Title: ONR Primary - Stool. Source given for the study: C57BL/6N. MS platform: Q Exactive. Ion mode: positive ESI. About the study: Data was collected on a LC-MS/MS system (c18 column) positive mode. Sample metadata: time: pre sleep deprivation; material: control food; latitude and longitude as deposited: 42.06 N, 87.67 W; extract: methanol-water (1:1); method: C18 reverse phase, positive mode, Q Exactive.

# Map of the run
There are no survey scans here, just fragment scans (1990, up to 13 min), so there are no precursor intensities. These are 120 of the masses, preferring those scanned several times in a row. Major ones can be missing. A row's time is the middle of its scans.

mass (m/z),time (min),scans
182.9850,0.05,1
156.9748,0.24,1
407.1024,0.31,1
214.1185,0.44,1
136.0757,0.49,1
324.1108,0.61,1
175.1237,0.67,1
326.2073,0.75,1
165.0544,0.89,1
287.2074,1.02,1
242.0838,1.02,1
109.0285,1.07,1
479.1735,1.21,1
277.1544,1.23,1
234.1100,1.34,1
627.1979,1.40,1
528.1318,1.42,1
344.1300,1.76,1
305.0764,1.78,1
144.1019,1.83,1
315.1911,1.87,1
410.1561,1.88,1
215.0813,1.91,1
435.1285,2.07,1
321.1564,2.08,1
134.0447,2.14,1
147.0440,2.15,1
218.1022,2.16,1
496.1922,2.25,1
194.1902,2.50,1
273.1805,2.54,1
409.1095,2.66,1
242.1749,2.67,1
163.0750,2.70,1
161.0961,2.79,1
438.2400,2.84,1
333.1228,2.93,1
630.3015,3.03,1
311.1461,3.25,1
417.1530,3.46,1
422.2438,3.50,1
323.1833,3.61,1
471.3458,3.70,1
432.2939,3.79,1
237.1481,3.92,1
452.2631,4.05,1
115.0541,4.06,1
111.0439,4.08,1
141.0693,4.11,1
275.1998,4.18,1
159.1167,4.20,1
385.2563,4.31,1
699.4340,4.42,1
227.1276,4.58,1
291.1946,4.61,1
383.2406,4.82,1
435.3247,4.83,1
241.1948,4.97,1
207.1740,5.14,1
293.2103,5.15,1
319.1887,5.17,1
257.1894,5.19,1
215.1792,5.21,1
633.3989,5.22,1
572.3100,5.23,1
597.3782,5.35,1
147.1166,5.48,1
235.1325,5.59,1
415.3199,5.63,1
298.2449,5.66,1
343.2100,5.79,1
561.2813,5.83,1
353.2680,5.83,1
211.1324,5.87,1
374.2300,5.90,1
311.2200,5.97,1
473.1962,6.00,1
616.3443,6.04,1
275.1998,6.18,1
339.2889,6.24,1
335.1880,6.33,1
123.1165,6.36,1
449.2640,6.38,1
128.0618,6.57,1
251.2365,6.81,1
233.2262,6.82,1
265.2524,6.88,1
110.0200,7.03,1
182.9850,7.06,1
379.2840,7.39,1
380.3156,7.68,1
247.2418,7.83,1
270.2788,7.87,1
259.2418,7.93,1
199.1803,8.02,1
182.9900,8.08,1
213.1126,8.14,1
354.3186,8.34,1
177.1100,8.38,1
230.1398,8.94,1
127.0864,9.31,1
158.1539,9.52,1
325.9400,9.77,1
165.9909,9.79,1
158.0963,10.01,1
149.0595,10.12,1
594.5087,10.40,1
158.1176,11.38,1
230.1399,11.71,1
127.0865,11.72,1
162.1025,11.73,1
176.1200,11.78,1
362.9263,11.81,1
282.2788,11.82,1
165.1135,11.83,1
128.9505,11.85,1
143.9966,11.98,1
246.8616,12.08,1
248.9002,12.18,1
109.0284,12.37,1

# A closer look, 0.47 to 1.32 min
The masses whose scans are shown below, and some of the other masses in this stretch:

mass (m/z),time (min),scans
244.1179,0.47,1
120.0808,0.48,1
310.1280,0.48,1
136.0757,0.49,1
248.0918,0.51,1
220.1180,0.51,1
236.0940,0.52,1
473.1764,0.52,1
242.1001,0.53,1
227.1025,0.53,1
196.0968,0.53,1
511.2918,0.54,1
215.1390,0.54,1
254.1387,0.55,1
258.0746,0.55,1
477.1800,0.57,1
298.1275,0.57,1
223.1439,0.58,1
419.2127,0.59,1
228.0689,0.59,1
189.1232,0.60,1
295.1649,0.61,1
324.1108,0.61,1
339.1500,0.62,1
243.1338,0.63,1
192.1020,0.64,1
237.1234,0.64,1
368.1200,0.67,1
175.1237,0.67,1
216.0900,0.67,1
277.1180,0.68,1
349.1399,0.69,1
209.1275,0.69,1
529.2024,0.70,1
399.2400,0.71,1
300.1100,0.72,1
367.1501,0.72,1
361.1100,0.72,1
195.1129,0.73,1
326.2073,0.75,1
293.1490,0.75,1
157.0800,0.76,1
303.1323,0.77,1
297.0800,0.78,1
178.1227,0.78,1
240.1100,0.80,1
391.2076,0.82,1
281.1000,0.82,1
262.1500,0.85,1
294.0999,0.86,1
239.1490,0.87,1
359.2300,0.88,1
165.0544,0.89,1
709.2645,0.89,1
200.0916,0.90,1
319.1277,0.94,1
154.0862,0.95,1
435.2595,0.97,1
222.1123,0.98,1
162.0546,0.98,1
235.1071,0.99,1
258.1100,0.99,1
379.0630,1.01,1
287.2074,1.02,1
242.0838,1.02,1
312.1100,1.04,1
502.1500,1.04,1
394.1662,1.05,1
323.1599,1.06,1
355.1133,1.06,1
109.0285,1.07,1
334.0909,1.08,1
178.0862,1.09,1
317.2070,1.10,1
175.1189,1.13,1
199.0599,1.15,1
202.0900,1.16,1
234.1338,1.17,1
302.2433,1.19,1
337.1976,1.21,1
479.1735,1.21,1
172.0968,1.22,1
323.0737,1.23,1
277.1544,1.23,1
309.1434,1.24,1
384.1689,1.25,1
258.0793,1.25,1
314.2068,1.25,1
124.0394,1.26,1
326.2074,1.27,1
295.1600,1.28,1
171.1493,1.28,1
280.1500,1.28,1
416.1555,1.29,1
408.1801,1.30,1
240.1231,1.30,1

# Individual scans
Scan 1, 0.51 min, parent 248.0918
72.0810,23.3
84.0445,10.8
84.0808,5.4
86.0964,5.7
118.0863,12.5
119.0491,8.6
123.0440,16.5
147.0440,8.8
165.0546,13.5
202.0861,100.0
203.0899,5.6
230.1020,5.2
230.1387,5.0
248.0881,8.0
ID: The ion is C13H14NO4+.
Peak assignments: 202.0861 C12H12NO2+ loss of CH2O2; 165.0546 C9H9O3+ loss of C4H5NO; 147.0440 C9H7O2+ loss of C4H7NO2; 123.0440 C7H7O2+ loss of C6H7NO2; 119.0491 C8H7O+ loss of C5H7NO3; 84.0808 C5H10N+ loss of C8H4O4; 84.0445 C4H6NO+ loss of C9H8O3

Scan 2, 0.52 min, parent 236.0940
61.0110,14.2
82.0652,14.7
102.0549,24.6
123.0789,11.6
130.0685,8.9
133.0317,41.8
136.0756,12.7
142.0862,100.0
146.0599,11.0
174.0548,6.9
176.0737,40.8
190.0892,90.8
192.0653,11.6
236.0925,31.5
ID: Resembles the [M+H]+ spectrum of N-lactoyl-Methionine (CSCCC(NC(=O)C(C)O)C(=O)O, m/z 222.0795); the precursor differs by +CH2. That gives C9H17NO4S ([M+H]+). The link is tentative.
Peak assignments: 236.0925 C9H18NO4S+ (precursor); 190.0892 C8H16NO2S+ loss of CH2O2; 176.0737 C7H14NO2S+ loss of C2H4O2; 142.0862 C7H12NO2+ loss of C2H6O2S; 133.0317 C5H9O2S+ loss of C4H9NO2; 130.0685 C6H12NS+ loss of C3H6O4; 102.0549 C4H8NO2+ loss of C5H10O2S; 82.0652 C5H8N+ loss of C4H10O4S; 61.0110 C2H5S+ loss of C7H13NO4

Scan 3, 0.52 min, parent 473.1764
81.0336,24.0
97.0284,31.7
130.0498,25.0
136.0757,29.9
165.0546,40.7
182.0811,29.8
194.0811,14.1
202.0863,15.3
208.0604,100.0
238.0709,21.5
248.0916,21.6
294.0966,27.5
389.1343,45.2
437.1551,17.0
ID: Likely formula C20H28N2O11 ([M+H]+, ion C20H29N2O11+). Likely class: Carboxylic acids and derivatives.
Peak assignments: 437.1551 C20H25N2O9+ loss of 2 H2O; 389.1343 C19H21N2O7+; 294.0966 C14H16NO6+ loss of C6H13NO5; 248.0916 C13H14NO4+; 238.0709 C11H12NO5+; 208.0604 C10H10NO4+; 202.0863 C12H12NO2+; 194.0811 C10H12NO3+; 182.0811 C9H12NO3+; 165.0546 C9H9O3+; 136.0757 C8H10NO+; 130.0498 C5H8NO3+; 97.0284 C5H5O2+; 81.0336 C5H5O+
Structure candidates for C20H28N2O11 [M+H]+, most likely first: O=C(CCC(NCC(=O)C(O)C(O)C(O)CO)C(=O)O)NC(Cc1ccc(O)cc1)C(=O)O (in silico): 0.12; none of these: 0.88

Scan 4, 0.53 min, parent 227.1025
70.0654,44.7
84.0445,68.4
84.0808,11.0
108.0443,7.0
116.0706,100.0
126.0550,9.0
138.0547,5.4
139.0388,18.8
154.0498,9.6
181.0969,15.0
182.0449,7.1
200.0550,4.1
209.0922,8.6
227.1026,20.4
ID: Likely formula C10H14N2O4 ([M+H]+, ion C10H15N2O4+). Likely class: Carboxylic acids and derivatives.
Peak assignments: 227.1026 C10H15N2O4+ (precursor); 209.0922 C10H13N2O3+ loss of H2O; 182.0449 C8H8NO4+ loss of C2H7N; 181.0969 C9H13N2O2+ loss of CH2O2; 154.0498 C7H8NO3+ loss of C3H7NO; 139.0388 C7H7O3+ loss of C3H8N2O; 138.0547 C7H8NO2+ loss of C3H7NO2; 126.0550 C6H8NO2+ loss of C4H7NO2; 116.0706 C5H10NO2+ loss of C5H5NO2; 108.0443 C6H6NO+ loss of C4H9NO3; 84.0808 C5H10N+ loss of C5H5NO4; 84.0445 C4H6NO+ loss of C6H9NO3; 70.0654 C4H8N+ loss of C6H7NO4

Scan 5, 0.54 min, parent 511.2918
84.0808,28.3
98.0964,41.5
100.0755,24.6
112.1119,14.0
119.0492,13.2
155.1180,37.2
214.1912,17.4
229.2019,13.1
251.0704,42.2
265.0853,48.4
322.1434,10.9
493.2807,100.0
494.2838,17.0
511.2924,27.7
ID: Likely formula C28H38N4O5 ([M+H]+, ion C28H39N4O5+).
Peak assignments: 511.2924 C28H39N4O5+ (precursor); 493.2807 C28H37N4O4+ loss of H2O; 322.1434 C20H20NO3+ loss of C8H19N3O2; 265.0853 C17H13O3+; 251.0704 C16H11O3+; 229.2019 C11H25N4O+; 214.1912 C11H24N3O+; 155.1180 C8H15N2O+; 119.0492 C8H7O+; 112.1119 C7H14N+; 100.0755 C5H10NO+; 98.0964 C6H12N+; 84.0808 C5H10N+

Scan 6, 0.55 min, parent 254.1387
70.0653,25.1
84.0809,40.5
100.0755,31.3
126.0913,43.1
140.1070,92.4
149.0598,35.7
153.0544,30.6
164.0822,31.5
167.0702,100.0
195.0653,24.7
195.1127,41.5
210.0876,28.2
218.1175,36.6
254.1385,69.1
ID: Ion formula probably C13H20NO4+.
Peak assignments: 254.1385 C13H20NO4+ (precursor); 218.1175 C13H16NO2+ loss of 2 H2O; 210.0876 C11H14O4+•; 195.0653 C10H11O4+ loss of C3H9N; 167.0702 C9H11O3+ loss of C4H9NO; 164.0822 C10H12O2+•; 153.0544 C8H9O3+ loss of C5H11NO; 149.0598 C9H9O2+ loss of C4H11NO2; 140.1070 C8H14NO+ loss of C5H6O3; 126.0913 C7H12NO+ loss of C6H8O3; 100.0755 C5H10NO+ loss of C8H10O3; 84.0809 C5H10N+ loss of C8H10O4; 70.0653 C4H8N+ loss of C9H12O4

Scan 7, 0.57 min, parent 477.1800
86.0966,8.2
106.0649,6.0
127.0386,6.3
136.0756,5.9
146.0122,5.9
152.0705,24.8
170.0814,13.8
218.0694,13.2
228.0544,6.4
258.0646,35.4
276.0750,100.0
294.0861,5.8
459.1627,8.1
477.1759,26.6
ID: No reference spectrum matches. No formula scored well. Low-mass fragments fit 170.0814 C8H12NO3+, 152.0705 C8H10NO2+, 136.0756 C8H10NO+, 106.0649 C7H8N+, 86.0966 C5H12N+.

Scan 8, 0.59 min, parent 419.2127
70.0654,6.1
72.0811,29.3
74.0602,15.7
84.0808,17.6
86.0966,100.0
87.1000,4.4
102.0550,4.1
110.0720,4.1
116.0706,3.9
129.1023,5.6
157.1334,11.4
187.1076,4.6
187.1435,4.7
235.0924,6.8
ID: Likely formula C17H30N4O8 ([M+H]+, ion C17H31N4O8+).
Peak assignments: 235.0924 C8H15N2O6+ loss of C9H16N2O2; 187.1435 C9H19N2O2+; 187.1076 C8H15N2O3+; 157.1334 C8H17N2O+; 129.1023 C6H13N2O+; 110.0720 C5H8N3+; 102.0550 C4H8NO2+; 86.0966 C5H12N+; 84.0808 C5H10N+; 74.0602 C3H8NO+; 72.0811 C4H10N+; 70.0654 C4H8N+

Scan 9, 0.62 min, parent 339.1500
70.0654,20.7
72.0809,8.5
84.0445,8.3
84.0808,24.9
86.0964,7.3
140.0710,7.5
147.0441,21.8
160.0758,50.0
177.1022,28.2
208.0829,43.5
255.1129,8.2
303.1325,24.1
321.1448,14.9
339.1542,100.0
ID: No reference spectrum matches. No formula scored well. Low-mass fragments fit 140.0710 C7H10NO2+, 86.0964 C5H12N+, 84.0808 C5H10N+, 84.0445 C4H6NO+, 72.0809 C4H10N+, 70.0654 C4H8N+.

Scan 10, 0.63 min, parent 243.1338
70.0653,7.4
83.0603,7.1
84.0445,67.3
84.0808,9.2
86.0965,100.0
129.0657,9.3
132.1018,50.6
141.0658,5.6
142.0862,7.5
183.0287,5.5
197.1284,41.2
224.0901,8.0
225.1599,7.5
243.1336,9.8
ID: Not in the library, but it fragments like Pyroglutamylvaline (CC(C)C(NC(=O)C1CCC(=O)N1)C(=O)O) offset by +14.0157 = +CH2. So [M+H]+ of C11H18N2O4. Treat the relationship as a lead only.
Peak assignments: 243.1336 C11H19N2O4+ (precursor); 197.1284 C10H17N2O2+ loss of CH2O2; 132.1018 C6H14NO2+ loss of C5H5NO2; 129.0657 C5H9N2O2+ loss of C6H10O2; 86.0965 C5H12N+ loss of C6H7NO4; 84.0808 C5H10N+ loss of C6H9NO4; 84.0445 C4H6NO+ loss of C7H13NO3; 70.0653 C4H8N+ loss of C7H11NO4

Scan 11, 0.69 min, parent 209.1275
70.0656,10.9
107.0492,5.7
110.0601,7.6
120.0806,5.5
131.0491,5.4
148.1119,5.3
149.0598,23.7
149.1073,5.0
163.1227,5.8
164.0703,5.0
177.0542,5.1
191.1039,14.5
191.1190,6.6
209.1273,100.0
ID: Ion formula probably C11H17N2O2+.
Peak assignments: 209.1273 C11H17N2O2+ (precursor); 164.0703 C9H10NO2+ loss of C2H7N; 163.1227 C10H15N2+ loss of CH2O2; 149.1073 C9H13N2+ loss of C2H4O2; 149.0598 C9H9O2+ loss of C2H8N2; 148.1119 C10H14N+ loss of CH3NO2; 131.0491 C9H7O+; 120.0806 C8H10N+ loss of C3H7NO2; 110.0601 C6H8NO+ loss of C5H9NO; 107.0492 C7H7O+ loss of C4H10N2O; 70.0656 C4H8N+ loss of C7H9NO2

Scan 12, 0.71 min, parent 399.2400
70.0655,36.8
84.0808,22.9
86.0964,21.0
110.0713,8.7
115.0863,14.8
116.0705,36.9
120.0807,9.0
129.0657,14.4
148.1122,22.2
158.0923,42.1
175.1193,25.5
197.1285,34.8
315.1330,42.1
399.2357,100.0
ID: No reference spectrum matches. No formula scored well. Low-mass fragments fit 158.0923 C6H12N3O2+, 148.1122 C10H14N+, 129.0657 C5H9N2O2+, 120.0807 C8H10N+, 116.0705 C5H10NO2+, 115.0863 C5H11N2O+, 110.0713 C5H8N3+, 86.0964 C5H12N+, 84.0808 C5H10N+, 70.0655 C4H8N+.

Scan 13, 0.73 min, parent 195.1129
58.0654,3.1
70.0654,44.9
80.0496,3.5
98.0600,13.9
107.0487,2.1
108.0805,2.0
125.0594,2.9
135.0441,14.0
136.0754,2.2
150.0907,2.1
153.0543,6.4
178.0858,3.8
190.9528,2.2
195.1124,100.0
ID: Tentatively O=C1C2CCCN2C(=O)C2CCCN12 or a related isomer (C10H14N2O2, [M+H]+).
Peak assignments: 195.1124 C10H15N2O2+ (precursor); 178.0858 C10H12NO2+ loss of NH3; 150.0907 C9H12NO+ loss of CH3NO; 136.0754 C8H10NO+ loss of C2H5NO; 135.0441 C8H7O2+ loss of C2H8N2; 125.0594 C7H9O2+ loss of C3H6N2; 108.0805 C7H10N+ loss of C3H5NO2; 107.0487 C7H7O+ loss of C3H8N2O; 98.0600 C5H8NO+ loss of C5H7NO; 80.0496 C5H6N+ loss of C5H9NO2; 70.0654 C4H8N+ loss of C6H7NO2; 58.0654 C3H8N+ loss of C7H7NO2

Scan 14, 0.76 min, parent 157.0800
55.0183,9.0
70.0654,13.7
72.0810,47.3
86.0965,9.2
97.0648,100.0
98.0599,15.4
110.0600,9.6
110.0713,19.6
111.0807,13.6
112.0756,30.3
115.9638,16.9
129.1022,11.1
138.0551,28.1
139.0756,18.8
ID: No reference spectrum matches. No formula scored well. Low-mass fragments fit 72.0810 C4H10N+, 70.0654 C4H8N+.

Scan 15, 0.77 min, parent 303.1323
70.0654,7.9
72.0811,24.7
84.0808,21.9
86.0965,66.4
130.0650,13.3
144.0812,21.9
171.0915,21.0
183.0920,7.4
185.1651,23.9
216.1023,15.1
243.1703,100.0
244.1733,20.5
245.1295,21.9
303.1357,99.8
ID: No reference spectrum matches. No formula scored well. Neutral losses: C5H8O4 to 171.0915. Low-mass fragments fit 171.0915 C11H11N2+, 144.0812 C10H10N+, 130.0650 C9H8N+, 86.0965 C5H12N+, 84.0808 C5H10N+, 72.0811 C4H10N+, 70.0654 C4H8N+.

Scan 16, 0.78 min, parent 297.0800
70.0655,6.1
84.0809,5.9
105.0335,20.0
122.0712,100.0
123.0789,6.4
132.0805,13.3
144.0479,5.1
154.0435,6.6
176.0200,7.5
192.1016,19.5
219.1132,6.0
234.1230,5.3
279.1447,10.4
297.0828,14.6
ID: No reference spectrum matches. No formula scored well. Low-mass fragments fit 132.0805 C9H10N+, 84.0809 C5H10N+, 70.0655 C4H8N+.

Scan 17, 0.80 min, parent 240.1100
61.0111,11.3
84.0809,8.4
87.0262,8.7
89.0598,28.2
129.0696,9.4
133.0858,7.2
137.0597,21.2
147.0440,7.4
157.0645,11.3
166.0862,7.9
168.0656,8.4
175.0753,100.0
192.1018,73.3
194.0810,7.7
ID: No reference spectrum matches. Ranked ion formulas (unconfirmed): C7H19N3O4P+, score 0.10. Low-mass fragments fit 168.0656 C8H10NO3+, 133.0858 C6H13O3+, 129.0696 C10H9+, 89.0598 C4H9O2+, 84.0809 C5H10N+.

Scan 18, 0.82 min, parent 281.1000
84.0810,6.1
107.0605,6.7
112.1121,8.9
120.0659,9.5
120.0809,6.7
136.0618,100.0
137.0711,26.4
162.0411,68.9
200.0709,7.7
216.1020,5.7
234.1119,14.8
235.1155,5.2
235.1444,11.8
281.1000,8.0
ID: [M+H]+ of C10H12N6O4; best candidate, uncertain: 3-hydroxy-2-(7H-purin-6-ylcarbamoylamino)butanoic acid, CC(O)C(NC(=O)Nc1ncnc2nc[nH]c12)C(=O)O.
Peak assignments: 281.1000 C10H13N6O4+ (precursor); 162.0411 C6H4N5O+ loss of C4H9NO3; 137.0711 C7H9N2O+ loss of C3H4N4O3; 136.0618 C5H6N5+ loss of C5H7NO4; 120.0659 C4H10NO3+ loss of C6H3N5O; 107.0605 C6H7N2+ loss of C4H6N4O4; 84.0810 C5H10N+ loss of C5H3N5O4
Structure candidates for C10H12N6O4 [M+H]+, most likely first: 3-hydroxy-2-(7H-purin-6-ylcarbamoylamino)butanoic acid, CC(O)C(NC(=O)Nc1ncnc2nc[nH]c12)C(=O)O: 0.70; none of these: 0.30

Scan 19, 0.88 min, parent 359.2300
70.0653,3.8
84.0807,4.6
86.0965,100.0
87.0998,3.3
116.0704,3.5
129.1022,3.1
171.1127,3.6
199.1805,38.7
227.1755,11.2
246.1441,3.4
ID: Tentatively Ile-Leu-Asn, CCC(C)C(N)C(=O)NC(CC(C)C)C(=O)NC(CC(N)=O)C(=O)O or a related isomer (C16H30N4O5, [M+H]+). Likely class: Polypeptides.
Peak assignments: 227.1755 C12H23N2O2+ loss of C4H8N2O3; 199.1805 C11H23N2O+ loss of C5H8N2O4; 86.0965 C5H12N+; 84.0807 C5H10N+
Structure candidates for C16H30N4O5 [M+H]+, most likely first: Ile-Leu-Asn, CCC(C)C(N)C(=O)NC(CC(C)C)C(=O)NC(CC(N)=O)C(=O)O: 0.11; Leu-Leu-Asn, CC(C)CC(N)C(=O)NC(CC(C)C)C(=O)NC(CC(N)=O)C(=O)O: 0.06; Leu-Ile-Asn, CCC(C)C(NC(=O)C(N)CC(C)C)C(=O)NC(CC(N)=O)C(=O)O: 0.05; Ile-Ile-Asn, CCC(C)C(N)C(=O)NC(C(=O)NC(CC(N)=O)C(=O)O)C(C)CC: 0.05; none of these: 0.73

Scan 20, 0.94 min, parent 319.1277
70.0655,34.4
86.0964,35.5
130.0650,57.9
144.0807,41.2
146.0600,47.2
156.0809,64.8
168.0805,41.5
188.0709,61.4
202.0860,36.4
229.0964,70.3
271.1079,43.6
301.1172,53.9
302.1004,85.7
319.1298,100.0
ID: Likely formula C16H18N2O5 ([M+H]+, ion C16H19N2O5+).
Peak assignments: 319.1298 C16H19N2O5+ (precursor); 301.1172 C16H17N2O4+ loss of H2O; 271.1079 C15H15N2O3+ loss of CH4O2; 229.0964 C13H13N2O2+ loss of C3H6O3; 202.0860 C12H12NO2+ loss of C4H7NO3; 188.0709 C11H10NO2+ loss of C5H9NO3; 168.0805 C12H10N+ loss of C4H9NO5; 156.0809 C11H10N+ loss of C5H9NO5; 146.0600 C9H8NO+ loss of C7H11NO4; 144.0807 C10H10N+ loss of C6H9NO5; 130.0650 C9H8N+ loss of C7H11NO5; 86.0964 C5H12N+; 70.0655 C4H8N+

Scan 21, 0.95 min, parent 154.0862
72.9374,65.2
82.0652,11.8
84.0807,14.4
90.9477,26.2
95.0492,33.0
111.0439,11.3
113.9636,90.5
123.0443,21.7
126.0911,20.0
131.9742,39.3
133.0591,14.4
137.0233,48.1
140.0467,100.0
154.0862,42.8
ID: The ion is C8H12NO2+. Possibly formed in the source. Much of the strong signal is not assigned to this ion.

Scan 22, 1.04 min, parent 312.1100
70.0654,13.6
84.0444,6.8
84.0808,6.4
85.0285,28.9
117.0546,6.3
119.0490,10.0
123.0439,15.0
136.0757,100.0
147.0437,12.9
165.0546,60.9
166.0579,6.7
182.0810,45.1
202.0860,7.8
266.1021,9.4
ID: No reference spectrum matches. Ranked ion formulas (unconfirmed): C14H19ClN3O3+, score 0.43; C13H19N3O4P+, score 0.13. Low-mass fragments fit 136.0757 C8H10NO+, 123.0439 C7H7O2+, 117.0546 C5H9O3+, 85.0285 C4H5O2+, 84.0808 C5H10N+, 84.0444 C4H6NO+, 70.0654 C4H8N+.

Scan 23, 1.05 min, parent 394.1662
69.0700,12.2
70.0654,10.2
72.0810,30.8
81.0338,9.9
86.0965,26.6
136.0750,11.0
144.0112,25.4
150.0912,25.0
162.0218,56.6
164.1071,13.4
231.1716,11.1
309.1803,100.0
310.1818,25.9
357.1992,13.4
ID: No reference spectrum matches. No formula scored well. Low-mass fragments fit 164.1071 C10H14NO+, 150.0912 C9H12NO+, 86.0965 C5H12N+, 81.0338 C5H5O+, 72.0810 C4H10N+, 70.0654 C4H8N+, 69.0700 C5H9+.

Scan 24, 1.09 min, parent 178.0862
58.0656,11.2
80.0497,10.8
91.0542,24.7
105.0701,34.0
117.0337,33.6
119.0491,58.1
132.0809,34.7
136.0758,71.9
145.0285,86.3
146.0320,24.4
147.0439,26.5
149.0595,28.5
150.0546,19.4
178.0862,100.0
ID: The ion is C10H12NO2+.
Peak assignments: 178.0862 C10H12NO2+ (precursor); 150.0546 C8H8NO2+ loss of C2H4; 149.0595 C9H9O2+ loss of CH3N; 147.0439 C9H7O2+ loss of CH5N; 136.0758 C8H10NO+ loss of C2H2O; 132.0809 C9H10N+ loss of CH2O2; 119.0491 C8H7O+ loss of C2H5NO; 117.0337 C8H5O+ loss of C2H7NO; 105.0701 C8H9+ loss of C2H3NO2; 91.0542 C7H7+ loss of C3H5NO2; 80.0497 C5H6N+ loss of C5H6O2; 58.0656 C3H8N+ loss of C7H4O2
Structure candidates for C10H13NO3 [M+H-H2O]+, most likely first: N-Acetyldopamine, CC(=O)NCCc1ccc(O)c(O)c1: 0.28; none of these: 0.72

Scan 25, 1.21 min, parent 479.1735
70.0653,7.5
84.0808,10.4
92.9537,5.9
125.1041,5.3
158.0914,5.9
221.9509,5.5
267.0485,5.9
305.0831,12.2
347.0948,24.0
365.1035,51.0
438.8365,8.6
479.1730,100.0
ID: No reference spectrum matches. No formula scored well. Low-mass fragments fit 84.0808 C5H10N+, 70.0653 C4H8N+.

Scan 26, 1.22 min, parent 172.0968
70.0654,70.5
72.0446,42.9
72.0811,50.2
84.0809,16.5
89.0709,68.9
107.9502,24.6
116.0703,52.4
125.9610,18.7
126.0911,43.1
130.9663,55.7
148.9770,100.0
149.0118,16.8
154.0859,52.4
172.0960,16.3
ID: Likely formula C8H13NO3 ([M+H]+, ion C8H14NO3+).
Peak assignments: 172.0960 C8H14NO3+ (precursor); 154.0859 C8H12NO2+ loss of H2O; 126.0911 C7H12NO+ loss of CH2O2; 116.0703 C5H10NO2+ loss of C3H4O; 84.0809 C5H10N+ loss of C3H4O3; 72.0811 C4H10N+ loss of C4H4O3; 72.0446 C3H6NO+ loss of C5H8O2; 70.0654 C4H8N+ loss of C4H6O3
Structure candidates for C8H13NO3 [M+H]+, most likely first: 1-propanoylproline, CCC(=O)N1CCCC1C(=O)O: 0.14; none of these: 0.86

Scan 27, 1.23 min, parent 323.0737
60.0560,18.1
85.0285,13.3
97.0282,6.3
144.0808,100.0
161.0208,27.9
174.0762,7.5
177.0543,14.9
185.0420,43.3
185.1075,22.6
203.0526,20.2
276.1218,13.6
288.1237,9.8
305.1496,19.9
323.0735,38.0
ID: The ion is C13H16NaO8+.

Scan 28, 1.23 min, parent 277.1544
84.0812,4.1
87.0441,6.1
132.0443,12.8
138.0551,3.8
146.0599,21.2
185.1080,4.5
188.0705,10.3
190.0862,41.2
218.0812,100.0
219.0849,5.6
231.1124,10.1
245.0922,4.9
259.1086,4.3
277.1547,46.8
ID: Ion formula probably C15H21N2O3+.
Peak assignments: 277.1547 C15H21N2O3+ (precursor); 231.1124 C13H15N2O2+ loss of C2H6O; 218.0812 C12H12NO3+ loss of C3H9N; 190.0862 C11H12NO2+ loss of C4H9NO; 188.0705 C11H10NO2+ loss of C4H11NO; 185.1080 C12H13N2+ loss of C3H8O3; 146.0599 C9H8NO+ loss of C6H13NO2; 132.0443 C8H6NO+ loss of C7H15NO2; 87.0441 C4H7O2+ loss of C11H14N2O; 84.0812 C5H10N+ loss of C10H11NO3

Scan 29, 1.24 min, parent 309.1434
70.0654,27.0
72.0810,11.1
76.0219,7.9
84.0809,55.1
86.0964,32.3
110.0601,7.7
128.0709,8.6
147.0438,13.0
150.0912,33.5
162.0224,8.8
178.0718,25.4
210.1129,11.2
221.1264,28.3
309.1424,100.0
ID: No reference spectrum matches. Ranked ion formulas (unconfirmed): C15H21N2O5+, score 0.61. Top candidate: [M+H]+ of C15H20N2O5. Under C15H21N2O5+: peaks explained: 210.1129 C11H16NO3+, 178.0718 C6H12NO5+, 150.0912 C9H12NO+, 147.0438 C9H7O2+, 128.0709 C6H10NO2+, 110.0601 C6H8NO+, 86.0964 C5H12N+, 84.0809 C5H10N+, 72.0810 C4H10N+, 70.0654 C4H8N+.

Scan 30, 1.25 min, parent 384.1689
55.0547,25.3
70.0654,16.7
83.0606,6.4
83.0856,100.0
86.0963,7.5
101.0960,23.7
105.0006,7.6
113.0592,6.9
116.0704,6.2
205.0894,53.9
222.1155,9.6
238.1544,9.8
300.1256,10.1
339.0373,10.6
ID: Likely formula C15H29NO8S ([M+H]+, ion C15H30NO8S+).
Peak assignments: 300.1256 C14H22NO4S+; 222.1155 C9H20NO3S+ loss of C6H10O5; 205.0894 C9H17O3S+ loss of C6H13NO5; 116.0704 C5H10NO2+; 113.0592 C6H9O2+; 105.0006 C3H5O2S+; 101.0960 C6H13O+; 86.0963 C5H12N+; 83.0856 C6H11+; 70.0654 C4H8N+; 55.0547 C4H7+
Structure candidates for C15H29NO8S [M+H]+, most likely first: NC(CSCCCCCCOC1OC(CO)C(O)C(O)C1O)C(=O)O (in silico): 0.18; none of these: 0.82

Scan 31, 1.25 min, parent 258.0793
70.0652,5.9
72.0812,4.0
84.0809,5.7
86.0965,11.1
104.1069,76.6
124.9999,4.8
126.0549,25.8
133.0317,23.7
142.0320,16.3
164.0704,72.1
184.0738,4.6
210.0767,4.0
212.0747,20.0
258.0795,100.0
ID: Likely formula C11H15NO4S ([M+H]+, ion C11H16NO4S+). Likely class: Carboxylic acids and derivatives.
Peak assignments: 258.0795 C11H16NO4S+ (precursor); 212.0747 C10H14NO2S+ loss of CH2O2; 210.0767 C10H12NO4+ loss of CH4S; 164.0704 C9H10NO2+ loss of C2H6O2S; 142.0320 C6H8NOS+ loss of C5H8O3; 133.0317 C5H9O2S+ loss of C6H7NO2; 126.0549 C6H8NO2+ loss of C5H8O2S; 86.0965 C5H12N+ loss of C6H4O4S; 84.0809 C5H10N+ loss of C6H6O4S; 72.0812 C4H10N+ loss of C7H6O4S; 70.0652 C4H8N+ loss of C7H8O4S
Structure candidates for C11H15NO4S [M+H]+, most likely first: CSCCC(C(=O)O)n1c(C)cc(O)cc1=O: 0.28; CSCCC(C(=O)O)n1ccc(=O)c(O)c1C: 0.08; none of these: 0.64

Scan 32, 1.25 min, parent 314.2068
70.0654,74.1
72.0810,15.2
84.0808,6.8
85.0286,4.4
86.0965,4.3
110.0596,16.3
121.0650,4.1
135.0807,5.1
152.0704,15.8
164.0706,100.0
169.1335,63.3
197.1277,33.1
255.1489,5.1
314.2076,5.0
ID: Likely formula C15H27N3O4 ([M+H]+, ion C15H28N3O4+).
Peak assignments: 314.2076 C15H28N3O4+ (precursor); 197.1277 C10H17N2O2+ loss of C5H11NO2; 169.1335 C9H17N2O+ loss of C6H11NO3; 164.0706 C9H10NO2+; 152.0704 C8H10NO2+ loss of C7H18N2O2; 135.0807 C9H11O+ loss of C6H17N3O3; 121.0650 C8H9O+ loss of C7H19N3O3; 110.0596 C6H8NO+; 86.0965 C5H12N+; 85.0286 C4H5O2+; 84.0808 C5H10N+; 72.0810 C4H10N+; 70.0654 C4H8N+

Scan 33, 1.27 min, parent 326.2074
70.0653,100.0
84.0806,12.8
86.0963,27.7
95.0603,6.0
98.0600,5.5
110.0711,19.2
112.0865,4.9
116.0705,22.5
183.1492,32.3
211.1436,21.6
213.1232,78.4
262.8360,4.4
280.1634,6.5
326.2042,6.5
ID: Tentatively Ile-Pro-Pro, CCC(C)C(N)C(=O)N1CCCC1C(=O)N1CCCC1C(=O)O or a related isomer (C16H27N3O4, [M+H]+). Likely class: Polypeptides.
Peak assignments: 326.2042 C16H28N3O4+ (precursor); 213.1232 C10H17N2O3+ loss of C6H11NO; 211.1436 C11H19N2O2+ loss of C5H9NO2; 183.1492 C10H19N2O+ loss of C6H9NO3; 116.0705 C5H10NO2+; 112.0865 C5H10N3+; 110.0711 C5H8N3+; 98.0600 C5H8NO+; 95.0603 C5H7N2+; 86.0963 C5H12N+; 84.0806 C5H10N+; 70.0653 C4H8N+

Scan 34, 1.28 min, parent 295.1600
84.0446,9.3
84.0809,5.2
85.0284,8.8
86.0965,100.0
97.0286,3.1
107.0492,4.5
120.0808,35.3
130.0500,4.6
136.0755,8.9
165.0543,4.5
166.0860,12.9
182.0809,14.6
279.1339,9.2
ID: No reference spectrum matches. No formula scored well. Low-mass fragments fit 136.0755 C8H10NO+, 120.0808 C8H10N+, 86.0965 C5H12N+, 85.0284 C4H5O2+, 84.0809 C5H10N+, 84.0446 C4H6NO+.

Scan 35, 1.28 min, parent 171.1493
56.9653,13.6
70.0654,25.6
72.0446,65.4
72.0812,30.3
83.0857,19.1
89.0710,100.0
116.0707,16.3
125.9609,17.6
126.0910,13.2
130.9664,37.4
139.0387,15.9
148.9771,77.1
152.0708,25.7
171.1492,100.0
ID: [M+H]+ of C9H18N2O; best candidate, uncertain: 3-Cyclohexyl-1,1-dimethylurea, CN(C)C(=O)NC1CCCCC1.
Peak assignments: 171.1492 C9H19N2O+ (precursor); 126.0910 C7H12NO+ loss of C2H7N; 89.0710 C3H9N2O+ loss of C6H10; 83.0857 C6H11+ loss of C3H8N2O; 72.0812 C4H10N+ loss of C5H9NO; 72.0446 C3H6NO+ loss of C6H13N; 70.0654 C4H8N+ loss of C5H11NO
Structure candidates for C9H18N2O [M+H]+, most likely first: 3-Cyclohexyl-1,1-dimethylurea, CN(C)C(=O)NC1CCCCC1: 0.56; none of these: 0.44

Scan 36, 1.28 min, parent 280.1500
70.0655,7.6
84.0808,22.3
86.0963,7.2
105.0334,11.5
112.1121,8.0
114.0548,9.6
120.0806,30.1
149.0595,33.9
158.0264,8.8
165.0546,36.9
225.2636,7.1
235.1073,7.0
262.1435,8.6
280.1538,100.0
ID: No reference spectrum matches. No formula scored well. Low-mass fragments fit 114.0548 C5H8NO2+, 112.1121 C7H14N+, 86.0963 C5H12N+, 84.0808 C5H10N+, 70.0655 C4H8N+.

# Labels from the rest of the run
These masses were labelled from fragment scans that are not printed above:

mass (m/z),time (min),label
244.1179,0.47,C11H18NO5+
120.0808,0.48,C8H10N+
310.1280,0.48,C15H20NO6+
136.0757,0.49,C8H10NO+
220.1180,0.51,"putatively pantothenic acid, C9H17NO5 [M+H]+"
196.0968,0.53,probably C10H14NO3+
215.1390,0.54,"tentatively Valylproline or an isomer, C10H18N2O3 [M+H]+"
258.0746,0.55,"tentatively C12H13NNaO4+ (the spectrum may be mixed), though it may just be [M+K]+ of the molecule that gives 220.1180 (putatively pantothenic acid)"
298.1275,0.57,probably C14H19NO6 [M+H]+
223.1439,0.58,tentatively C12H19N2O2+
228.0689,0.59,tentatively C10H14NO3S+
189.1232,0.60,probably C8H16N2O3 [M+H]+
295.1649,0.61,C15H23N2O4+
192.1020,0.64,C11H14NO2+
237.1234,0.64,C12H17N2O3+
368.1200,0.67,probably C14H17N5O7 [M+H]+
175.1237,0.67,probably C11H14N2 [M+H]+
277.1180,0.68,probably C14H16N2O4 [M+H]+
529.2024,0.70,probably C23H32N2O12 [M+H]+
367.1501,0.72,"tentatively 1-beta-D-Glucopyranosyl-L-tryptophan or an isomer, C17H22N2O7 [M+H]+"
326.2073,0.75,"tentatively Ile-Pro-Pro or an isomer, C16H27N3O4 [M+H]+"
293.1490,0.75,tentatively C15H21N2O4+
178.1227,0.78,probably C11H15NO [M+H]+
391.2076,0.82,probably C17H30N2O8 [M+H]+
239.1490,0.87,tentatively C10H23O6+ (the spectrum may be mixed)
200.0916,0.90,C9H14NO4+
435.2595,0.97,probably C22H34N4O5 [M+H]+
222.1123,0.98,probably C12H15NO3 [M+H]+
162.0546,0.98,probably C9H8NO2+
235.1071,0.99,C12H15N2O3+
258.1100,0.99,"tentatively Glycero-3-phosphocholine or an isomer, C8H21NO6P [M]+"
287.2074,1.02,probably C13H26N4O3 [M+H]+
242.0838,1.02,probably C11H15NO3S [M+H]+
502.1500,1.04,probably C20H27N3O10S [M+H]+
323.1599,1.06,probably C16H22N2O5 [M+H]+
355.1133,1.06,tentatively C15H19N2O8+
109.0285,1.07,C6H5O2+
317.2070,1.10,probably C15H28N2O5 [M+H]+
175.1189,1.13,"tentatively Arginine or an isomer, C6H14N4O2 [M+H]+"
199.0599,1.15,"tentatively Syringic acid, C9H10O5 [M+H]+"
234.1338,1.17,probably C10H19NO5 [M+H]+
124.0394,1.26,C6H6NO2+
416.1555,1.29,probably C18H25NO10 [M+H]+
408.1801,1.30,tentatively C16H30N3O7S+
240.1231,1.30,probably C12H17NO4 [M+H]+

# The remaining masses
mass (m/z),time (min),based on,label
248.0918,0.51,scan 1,C13H14NO4+
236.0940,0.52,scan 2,probably C9H17NO4S [M+H]+
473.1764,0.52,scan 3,probably C20H28N2O11 [M+H]+
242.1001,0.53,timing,probably [M+Na]+ of the molecule that gives 220.1180 (putatively pantothenic acid)
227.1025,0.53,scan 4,probably C10H14N2O4 [M+H]+
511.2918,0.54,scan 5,probably C28H38N4O5 [M+H]+
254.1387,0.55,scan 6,tentatively C13H20NO4+
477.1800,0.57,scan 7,no label
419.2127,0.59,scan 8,probably C17H30N4O8 [M+H]+
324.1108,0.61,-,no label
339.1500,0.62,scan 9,no label
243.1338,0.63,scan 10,probably C11H18N2O4 [M+H]+
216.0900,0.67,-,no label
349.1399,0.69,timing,probably [M+H-H2O]+ of the molecule that gives 367.1501 (tentatively 1-beta-D-Glucopyranosyl-L-tryptophan or an isomer)
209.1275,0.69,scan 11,tentatively C11H17N2O2+
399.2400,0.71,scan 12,no label
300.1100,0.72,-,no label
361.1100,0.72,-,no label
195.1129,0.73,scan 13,"tentatively O=C1C2CCCN2C(=O)C2CCCN12 or an isomer, C10H14N2O2 [M+H]+"
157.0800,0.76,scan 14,no label
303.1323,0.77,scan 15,no label
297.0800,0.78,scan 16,no label
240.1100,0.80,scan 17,no label
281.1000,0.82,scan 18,"tentatively 3-hydroxy-2-(7H-purin-6-ylcarbamoylamino)butanoic acid, C10H12N6O4 [M+H]+"
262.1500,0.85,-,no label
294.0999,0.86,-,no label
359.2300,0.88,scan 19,"tentatively Ile-Leu-Asn or an isomer, C16H30N4O5 [M+H]+"
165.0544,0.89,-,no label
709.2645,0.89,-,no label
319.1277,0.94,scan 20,probably C16H18N2O5 [M+H]+
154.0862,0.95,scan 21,probably C8H12NO2+ (the spectrum may be mixed)
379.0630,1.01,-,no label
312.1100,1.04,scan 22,no label
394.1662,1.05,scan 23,no label
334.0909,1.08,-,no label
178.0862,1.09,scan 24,C10H12NO2+
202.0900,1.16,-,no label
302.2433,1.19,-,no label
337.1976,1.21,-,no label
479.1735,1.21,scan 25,no label
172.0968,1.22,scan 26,probably C8H13NO3 [M+H]+
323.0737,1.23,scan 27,probably C13H16NaO8+
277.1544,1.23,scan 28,tentatively C15H21N2O3+
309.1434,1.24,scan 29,no label
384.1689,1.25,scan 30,probably C15H29NO8S [M+H]+
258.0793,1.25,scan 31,probably C11H15NO4S [M+H]+
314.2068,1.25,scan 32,probably C15H27N3O4 [M+H]+
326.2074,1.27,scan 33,"tentatively Ile-Pro-Pro or an isomer, C16H27N3O4 [M+H]+"
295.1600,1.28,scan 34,no label
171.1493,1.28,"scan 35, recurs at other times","tentatively 3-Cyclohexyl-1,1-dimethylurea, C9H18N2O [M+H]+ (perhaps background, or a peak's tail)"
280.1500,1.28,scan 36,no label

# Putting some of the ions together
- At 0.51 min, 2 masses probably come from one molecule, putatively pantothenic acid (C9H17NO5): 220.1180 [M+H]+ and 242.1001 [M+Na]+.
- At 0.72 min, 2 masses probably come from one molecule, tentatively 1-beta-D-Glucopyranosyl-L-tryptophan or an isomer (C17H22N2O7): 367.1501 [M+H]+ and 349.1399 [M+H-H2O]+.